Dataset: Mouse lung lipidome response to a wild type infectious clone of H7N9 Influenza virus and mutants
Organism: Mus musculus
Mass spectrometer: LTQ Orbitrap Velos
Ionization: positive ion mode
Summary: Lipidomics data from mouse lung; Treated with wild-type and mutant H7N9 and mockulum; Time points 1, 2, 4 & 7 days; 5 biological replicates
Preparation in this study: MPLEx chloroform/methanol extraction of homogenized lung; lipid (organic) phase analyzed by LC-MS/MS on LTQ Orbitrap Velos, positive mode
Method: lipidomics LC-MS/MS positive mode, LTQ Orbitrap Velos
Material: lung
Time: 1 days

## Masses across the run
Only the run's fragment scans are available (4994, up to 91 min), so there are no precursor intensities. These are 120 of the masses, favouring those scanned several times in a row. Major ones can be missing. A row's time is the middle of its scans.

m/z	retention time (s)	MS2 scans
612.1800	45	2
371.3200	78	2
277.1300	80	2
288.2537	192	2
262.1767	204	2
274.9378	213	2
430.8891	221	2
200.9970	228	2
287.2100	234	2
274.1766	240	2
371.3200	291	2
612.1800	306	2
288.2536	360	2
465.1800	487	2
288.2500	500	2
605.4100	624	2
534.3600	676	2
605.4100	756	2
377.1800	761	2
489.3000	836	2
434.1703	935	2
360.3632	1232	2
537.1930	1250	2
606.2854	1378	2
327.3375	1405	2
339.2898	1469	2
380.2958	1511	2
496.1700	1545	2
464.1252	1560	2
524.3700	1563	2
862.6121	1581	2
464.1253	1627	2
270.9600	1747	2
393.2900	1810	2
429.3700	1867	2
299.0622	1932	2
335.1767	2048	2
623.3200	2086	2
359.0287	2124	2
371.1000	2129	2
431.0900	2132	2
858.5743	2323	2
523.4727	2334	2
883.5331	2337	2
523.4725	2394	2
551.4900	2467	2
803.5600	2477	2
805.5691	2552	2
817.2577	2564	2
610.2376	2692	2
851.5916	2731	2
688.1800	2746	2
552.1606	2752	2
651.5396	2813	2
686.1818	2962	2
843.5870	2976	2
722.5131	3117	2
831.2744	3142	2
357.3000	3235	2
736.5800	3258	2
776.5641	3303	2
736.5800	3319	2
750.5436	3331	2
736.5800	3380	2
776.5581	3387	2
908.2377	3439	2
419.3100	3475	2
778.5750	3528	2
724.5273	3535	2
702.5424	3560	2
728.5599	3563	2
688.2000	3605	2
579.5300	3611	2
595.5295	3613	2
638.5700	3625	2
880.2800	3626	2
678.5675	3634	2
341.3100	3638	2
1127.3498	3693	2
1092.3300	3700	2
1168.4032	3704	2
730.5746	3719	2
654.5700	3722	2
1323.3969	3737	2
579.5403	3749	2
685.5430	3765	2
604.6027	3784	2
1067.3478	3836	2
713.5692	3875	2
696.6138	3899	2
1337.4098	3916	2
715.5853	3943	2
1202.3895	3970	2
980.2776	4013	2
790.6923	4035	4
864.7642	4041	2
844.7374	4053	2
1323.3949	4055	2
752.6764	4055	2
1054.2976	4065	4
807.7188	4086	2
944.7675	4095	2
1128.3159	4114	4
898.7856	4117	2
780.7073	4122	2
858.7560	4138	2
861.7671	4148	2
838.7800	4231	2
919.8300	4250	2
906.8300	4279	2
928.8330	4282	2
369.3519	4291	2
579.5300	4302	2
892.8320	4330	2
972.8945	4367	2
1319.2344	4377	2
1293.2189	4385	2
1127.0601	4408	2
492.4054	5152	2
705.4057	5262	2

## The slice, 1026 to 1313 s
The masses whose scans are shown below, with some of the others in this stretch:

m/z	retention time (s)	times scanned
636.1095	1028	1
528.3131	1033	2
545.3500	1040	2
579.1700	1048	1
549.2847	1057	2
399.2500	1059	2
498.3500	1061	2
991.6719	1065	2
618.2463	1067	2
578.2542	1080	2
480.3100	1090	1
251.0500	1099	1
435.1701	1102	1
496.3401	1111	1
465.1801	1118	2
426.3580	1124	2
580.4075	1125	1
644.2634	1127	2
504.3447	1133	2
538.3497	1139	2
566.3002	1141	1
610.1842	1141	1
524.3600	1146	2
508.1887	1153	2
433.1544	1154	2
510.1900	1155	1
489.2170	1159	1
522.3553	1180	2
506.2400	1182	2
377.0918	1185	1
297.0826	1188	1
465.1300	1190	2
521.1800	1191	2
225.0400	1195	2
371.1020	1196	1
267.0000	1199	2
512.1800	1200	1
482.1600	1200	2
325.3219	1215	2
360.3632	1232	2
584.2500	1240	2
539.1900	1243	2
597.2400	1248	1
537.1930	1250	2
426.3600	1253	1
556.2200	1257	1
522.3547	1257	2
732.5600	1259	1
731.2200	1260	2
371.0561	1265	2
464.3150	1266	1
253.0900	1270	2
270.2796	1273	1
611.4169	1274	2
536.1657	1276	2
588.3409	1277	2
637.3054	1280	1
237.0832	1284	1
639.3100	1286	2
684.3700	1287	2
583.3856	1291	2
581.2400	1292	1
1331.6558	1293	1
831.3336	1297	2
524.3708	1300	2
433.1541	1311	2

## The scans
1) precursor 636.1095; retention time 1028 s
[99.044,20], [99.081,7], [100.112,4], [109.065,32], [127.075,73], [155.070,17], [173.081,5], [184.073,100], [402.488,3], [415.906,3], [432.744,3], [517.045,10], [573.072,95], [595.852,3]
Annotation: Low-mass fragments fit 127.075 C7H11O2+, 109.065 C7H9O+, 99.081 C6H11O+, 99.044 C5H7O2+.

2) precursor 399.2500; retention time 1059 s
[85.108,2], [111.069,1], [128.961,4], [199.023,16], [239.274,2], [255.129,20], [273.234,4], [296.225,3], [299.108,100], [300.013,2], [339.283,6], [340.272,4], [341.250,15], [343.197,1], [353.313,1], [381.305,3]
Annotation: Composition C18H40O7P+; not identified further. A better scan would help confirm this. Much of the strong signal is not assigned to this ion.

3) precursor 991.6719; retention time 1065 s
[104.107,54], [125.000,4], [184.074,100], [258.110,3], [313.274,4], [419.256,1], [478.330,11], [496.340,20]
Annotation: Assigned product ions: 496.340 C24H51NO7P+, 184.074 C5H15NO4P+, 104.107 C5H14NO+. Composition C48H101N2O14P2+; not identified further. Confidence 0.98. Likely class: Glycerophospholipids.

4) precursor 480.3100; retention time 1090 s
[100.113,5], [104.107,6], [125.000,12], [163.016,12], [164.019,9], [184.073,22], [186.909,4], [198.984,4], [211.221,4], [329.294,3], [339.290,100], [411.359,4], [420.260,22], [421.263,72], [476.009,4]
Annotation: Peaks explained: 339.290 C21H39O3+, 184.073 C5H15NO4P+, 125.000 C2H6O4P+. Composition C23H47NO7P+; not identified further. Confidence 0.95. Likely class: Glycerophospholipids.

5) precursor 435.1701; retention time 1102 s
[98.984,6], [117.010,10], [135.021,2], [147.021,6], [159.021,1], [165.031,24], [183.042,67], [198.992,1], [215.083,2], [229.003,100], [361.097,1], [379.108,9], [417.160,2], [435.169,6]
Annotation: C19H33O7P2+; most likely C19H32O7P2 as [M+H]+. No structure assigned. Confidence 0.94. Likely class: Benzene and substituted derivatives.
Candidates for C19H32O7P2 [M+H]+, with the chance of each:
  CC(C)(C)c1ccc(OP2OCC(CO)(COP(O)O)CO2)c(C(C)(C)C)c1 (in silico), p=20%
  not listed, p=80%

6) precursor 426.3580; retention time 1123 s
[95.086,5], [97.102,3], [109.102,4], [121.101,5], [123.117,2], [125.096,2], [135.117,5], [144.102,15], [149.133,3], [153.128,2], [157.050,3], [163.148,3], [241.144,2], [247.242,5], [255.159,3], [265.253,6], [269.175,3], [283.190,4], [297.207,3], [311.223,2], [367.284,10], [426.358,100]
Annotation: Assigned product ions: 367.284 C22H39O4+, 265.253 C18H33O+, 144.102 C7H14NO2+, 135.117 C10H15+, 121.101 C9H13+, 95.086 C7H11+. Composition C25H48NO4+; not identified further. Confidence 1.00. Likely class: Fatty Acyls.

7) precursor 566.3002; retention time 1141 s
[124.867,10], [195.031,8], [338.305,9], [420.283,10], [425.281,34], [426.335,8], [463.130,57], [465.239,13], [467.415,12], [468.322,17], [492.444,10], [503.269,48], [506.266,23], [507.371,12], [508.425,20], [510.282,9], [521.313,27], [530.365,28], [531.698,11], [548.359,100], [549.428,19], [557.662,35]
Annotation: Neutral losses: H3PO4 to 468.322, C2H8NO4P to 425.281.

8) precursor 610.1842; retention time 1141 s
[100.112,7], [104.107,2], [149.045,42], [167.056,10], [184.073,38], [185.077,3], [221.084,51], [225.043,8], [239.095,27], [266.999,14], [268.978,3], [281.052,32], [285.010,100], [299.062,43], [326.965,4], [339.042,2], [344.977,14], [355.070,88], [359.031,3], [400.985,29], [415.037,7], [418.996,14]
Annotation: Low-mass fragments fit 149.045 C5H9O5+, 100.112 C6H14N+.

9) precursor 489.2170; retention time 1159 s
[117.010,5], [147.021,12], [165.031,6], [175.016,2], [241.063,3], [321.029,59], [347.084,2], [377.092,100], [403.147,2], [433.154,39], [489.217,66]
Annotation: Neutral losses: C4H8 to 433.154. Formula candidates: C28H35NaO4P+ 0.11.

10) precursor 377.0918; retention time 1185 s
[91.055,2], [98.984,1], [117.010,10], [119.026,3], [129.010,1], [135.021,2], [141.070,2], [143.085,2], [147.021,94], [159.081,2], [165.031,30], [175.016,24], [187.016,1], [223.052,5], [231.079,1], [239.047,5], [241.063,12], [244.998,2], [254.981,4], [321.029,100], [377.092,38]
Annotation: Likely metal adduct ion. Confidence 0.66.

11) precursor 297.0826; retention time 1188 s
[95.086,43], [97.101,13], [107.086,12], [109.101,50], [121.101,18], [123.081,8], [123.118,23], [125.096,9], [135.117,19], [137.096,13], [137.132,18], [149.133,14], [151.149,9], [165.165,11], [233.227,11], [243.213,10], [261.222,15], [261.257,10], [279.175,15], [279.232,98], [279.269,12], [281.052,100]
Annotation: Low-mass fragments fit 95.086 C7H11+.

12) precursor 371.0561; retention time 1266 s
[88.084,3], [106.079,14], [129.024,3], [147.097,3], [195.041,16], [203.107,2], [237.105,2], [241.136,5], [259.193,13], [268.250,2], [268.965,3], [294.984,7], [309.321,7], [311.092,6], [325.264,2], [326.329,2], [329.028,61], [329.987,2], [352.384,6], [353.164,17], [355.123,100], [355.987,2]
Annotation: Likely metal adduct ion. A better scan would help confirm this. Confidence 0.76.

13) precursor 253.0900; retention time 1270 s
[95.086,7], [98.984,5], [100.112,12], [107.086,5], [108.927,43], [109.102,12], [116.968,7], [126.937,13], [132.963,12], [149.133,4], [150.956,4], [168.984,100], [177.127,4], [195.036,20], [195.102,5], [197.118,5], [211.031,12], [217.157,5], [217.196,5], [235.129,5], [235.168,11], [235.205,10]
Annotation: Low-mass fragments fit 109.102 C8H13+, 95.086 C7H11+.

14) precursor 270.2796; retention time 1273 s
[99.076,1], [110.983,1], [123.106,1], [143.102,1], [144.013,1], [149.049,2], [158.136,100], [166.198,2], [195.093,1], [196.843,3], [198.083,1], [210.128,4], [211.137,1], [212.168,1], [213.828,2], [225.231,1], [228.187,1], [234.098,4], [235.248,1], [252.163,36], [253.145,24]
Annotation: Composition C17H36NO+; not identified further. A better scan would help confirm this. Much of the strong signal is not assigned to this ion.

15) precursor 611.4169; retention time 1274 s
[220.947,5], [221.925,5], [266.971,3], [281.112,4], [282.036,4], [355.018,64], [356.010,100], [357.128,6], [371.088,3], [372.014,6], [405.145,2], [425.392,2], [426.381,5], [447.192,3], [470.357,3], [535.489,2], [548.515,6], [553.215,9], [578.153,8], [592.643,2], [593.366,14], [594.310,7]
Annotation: Likely siloxane background ion. A better scan would help confirm this. Confidence 0.93.

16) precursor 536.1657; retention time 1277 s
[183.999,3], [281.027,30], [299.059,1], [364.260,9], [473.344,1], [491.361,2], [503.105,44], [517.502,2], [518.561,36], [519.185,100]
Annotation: Likely siloxane background ion. A better scan would help confirm this. Confidence 0.93.

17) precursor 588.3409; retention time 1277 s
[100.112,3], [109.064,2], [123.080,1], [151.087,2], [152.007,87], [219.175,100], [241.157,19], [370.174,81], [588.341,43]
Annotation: Peaks explained: 370.174 C18H25N3NaO4+, 241.157 C15H22NaO+, 219.175 C15H23O+, 152.007 C3H3N3NaO3+. [M+Na]+ of C33H47N3O5; a weak lead is CC(C)(C)c1cc(Cn2c(=O)[nH]c(=O)n(Cc3cc(C(C)(C)C)c(O)c(C(C)(C)C)c3)c2=O)cc(C(C)(C)C)c1O or something close to it. Confidence 0.52. Likely class: Benzene and substituted derivatives.
Candidates for C33H47N3O5 [M+Na]+, with the chance of each:
  CC(C)(C)c1cc(Cn2c(=O)[nH]c(=O)n(Cc3cc(C(C)(C)C)c(O)c(C(C)(C)C)c3)c2=O)cc(C(C)(C)C)c1O, p=44%
  not listed, p=56%

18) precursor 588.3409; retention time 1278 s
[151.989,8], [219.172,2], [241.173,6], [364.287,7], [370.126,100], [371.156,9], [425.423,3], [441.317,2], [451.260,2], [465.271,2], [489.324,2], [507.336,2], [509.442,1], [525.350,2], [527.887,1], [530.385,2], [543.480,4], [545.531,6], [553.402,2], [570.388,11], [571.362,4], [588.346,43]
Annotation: Tentative composition C33H47N3NaO5+. A better scan would help confirm this.

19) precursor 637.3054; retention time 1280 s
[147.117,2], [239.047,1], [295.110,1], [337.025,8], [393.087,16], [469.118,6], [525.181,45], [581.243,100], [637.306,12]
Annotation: Neutral losses: C4H8 to 581.243. Formula candidates: C27H50NaO15+ 0.45.

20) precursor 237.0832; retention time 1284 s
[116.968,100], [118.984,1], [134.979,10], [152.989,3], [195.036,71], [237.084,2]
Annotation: Likely inorganic or metal-containing ion. Confidence 0.93.

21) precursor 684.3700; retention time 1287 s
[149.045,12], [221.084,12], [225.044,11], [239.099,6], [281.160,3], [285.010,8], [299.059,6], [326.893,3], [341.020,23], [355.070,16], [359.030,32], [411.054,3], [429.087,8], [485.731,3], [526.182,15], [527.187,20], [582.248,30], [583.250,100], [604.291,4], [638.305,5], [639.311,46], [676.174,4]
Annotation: Likely siloxane background ion. Confidence 0.95.

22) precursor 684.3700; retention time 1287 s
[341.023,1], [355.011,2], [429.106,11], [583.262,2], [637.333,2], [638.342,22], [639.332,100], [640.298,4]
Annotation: Likely siloxane background ion. A better scan would help confirm this. Confidence 0.93.

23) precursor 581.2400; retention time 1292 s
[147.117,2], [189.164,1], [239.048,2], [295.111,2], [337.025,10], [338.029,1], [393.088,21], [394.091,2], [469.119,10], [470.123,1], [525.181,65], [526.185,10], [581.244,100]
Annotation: Formula candidates: C23H42NaO15+ 0.11.

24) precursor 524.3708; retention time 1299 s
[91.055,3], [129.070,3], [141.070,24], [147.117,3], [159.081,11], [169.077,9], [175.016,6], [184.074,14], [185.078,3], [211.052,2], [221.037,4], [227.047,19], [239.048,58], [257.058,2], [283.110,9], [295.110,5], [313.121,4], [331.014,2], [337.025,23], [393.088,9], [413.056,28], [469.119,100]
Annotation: Composition C26H55NO7P+; not identified further. Much of the strong signal is not assigned to this ion.

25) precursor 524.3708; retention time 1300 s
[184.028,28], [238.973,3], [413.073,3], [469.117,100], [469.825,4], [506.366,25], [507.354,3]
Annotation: Composition C26H55NO7P+; not identified further. A better scan would help confirm this. Much of the strong signal is not assigned to this ion.

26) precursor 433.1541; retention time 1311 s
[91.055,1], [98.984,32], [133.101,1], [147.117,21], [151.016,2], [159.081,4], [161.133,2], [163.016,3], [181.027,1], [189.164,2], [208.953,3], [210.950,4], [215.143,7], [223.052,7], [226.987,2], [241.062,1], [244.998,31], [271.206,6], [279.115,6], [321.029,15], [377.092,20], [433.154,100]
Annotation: Neutral losses: C4H8 to 377.092. Low-mass fragments fit 161.133 C12H17+, 147.117 C11H15+. Formula candidates: C24H27NaO4P+ 0.10.

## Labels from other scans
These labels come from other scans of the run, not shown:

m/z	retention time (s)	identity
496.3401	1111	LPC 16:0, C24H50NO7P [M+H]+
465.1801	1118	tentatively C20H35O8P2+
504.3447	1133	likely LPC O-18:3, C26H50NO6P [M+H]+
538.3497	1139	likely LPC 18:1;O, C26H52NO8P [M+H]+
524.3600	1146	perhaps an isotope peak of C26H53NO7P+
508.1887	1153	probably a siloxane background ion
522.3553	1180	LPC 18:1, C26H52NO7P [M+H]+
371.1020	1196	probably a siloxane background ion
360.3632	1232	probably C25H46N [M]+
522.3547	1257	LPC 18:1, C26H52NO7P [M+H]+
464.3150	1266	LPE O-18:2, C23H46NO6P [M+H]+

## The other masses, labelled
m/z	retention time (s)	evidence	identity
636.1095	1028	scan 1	unknown
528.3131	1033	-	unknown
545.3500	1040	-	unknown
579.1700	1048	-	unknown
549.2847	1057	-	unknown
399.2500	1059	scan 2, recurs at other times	probably C18H40O7P+ (the spectrum may be mixed) (perhaps background, or a peak's tail)
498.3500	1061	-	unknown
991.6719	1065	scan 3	C48H101N2O14P2+
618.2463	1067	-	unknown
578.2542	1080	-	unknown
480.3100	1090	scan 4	C23H47NO7P+
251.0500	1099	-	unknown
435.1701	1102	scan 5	probably C19H32O7P2 [M+H]+
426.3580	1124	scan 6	C25H48NO4+
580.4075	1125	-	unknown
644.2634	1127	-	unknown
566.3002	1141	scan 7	unknown
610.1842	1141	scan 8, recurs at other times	unknown (perhaps background, or a peak's tail)
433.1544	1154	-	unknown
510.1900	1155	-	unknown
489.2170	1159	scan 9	unknown
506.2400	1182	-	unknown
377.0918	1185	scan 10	probably a metal adduct ion
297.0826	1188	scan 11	unknown
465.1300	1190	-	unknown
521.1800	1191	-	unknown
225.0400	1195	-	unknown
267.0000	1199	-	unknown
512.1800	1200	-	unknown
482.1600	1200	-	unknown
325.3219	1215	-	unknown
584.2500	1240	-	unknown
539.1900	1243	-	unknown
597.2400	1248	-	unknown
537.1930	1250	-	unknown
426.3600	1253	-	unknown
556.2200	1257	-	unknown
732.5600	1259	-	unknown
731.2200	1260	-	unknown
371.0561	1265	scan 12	probably a metal adduct ion
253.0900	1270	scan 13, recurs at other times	unknown (perhaps background, or a peak's tail)
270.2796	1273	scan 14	probably C17H36NO+ (the spectrum may be mixed)
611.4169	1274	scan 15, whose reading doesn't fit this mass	unknown
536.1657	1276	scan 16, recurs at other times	probably a siloxane background ion (perhaps background, or a peak's tail)
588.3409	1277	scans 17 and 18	tentatively CC(C)(C)c1cc(Cn2c(=O)[nH]c(=O)n(Cc3cc(C(C)(C)C)c(O)c(C(C)(C)C)c3)c2=O)cc(C(C)(C)C)c1O or an isomer, C33H47N3O5 [M+Na]+, usually a lab contaminant
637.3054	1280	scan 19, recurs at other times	unknown (perhaps background, or a peak's tail)
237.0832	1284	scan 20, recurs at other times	probably an inorganic or metal-containing ion (perhaps background, or a peak's tail)
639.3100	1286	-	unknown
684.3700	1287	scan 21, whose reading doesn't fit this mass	unknown
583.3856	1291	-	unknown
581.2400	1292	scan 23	unknown
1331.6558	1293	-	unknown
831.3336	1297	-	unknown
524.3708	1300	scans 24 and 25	probably C26H55NO7P+ (the spectrum may be mixed)
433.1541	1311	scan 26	unknown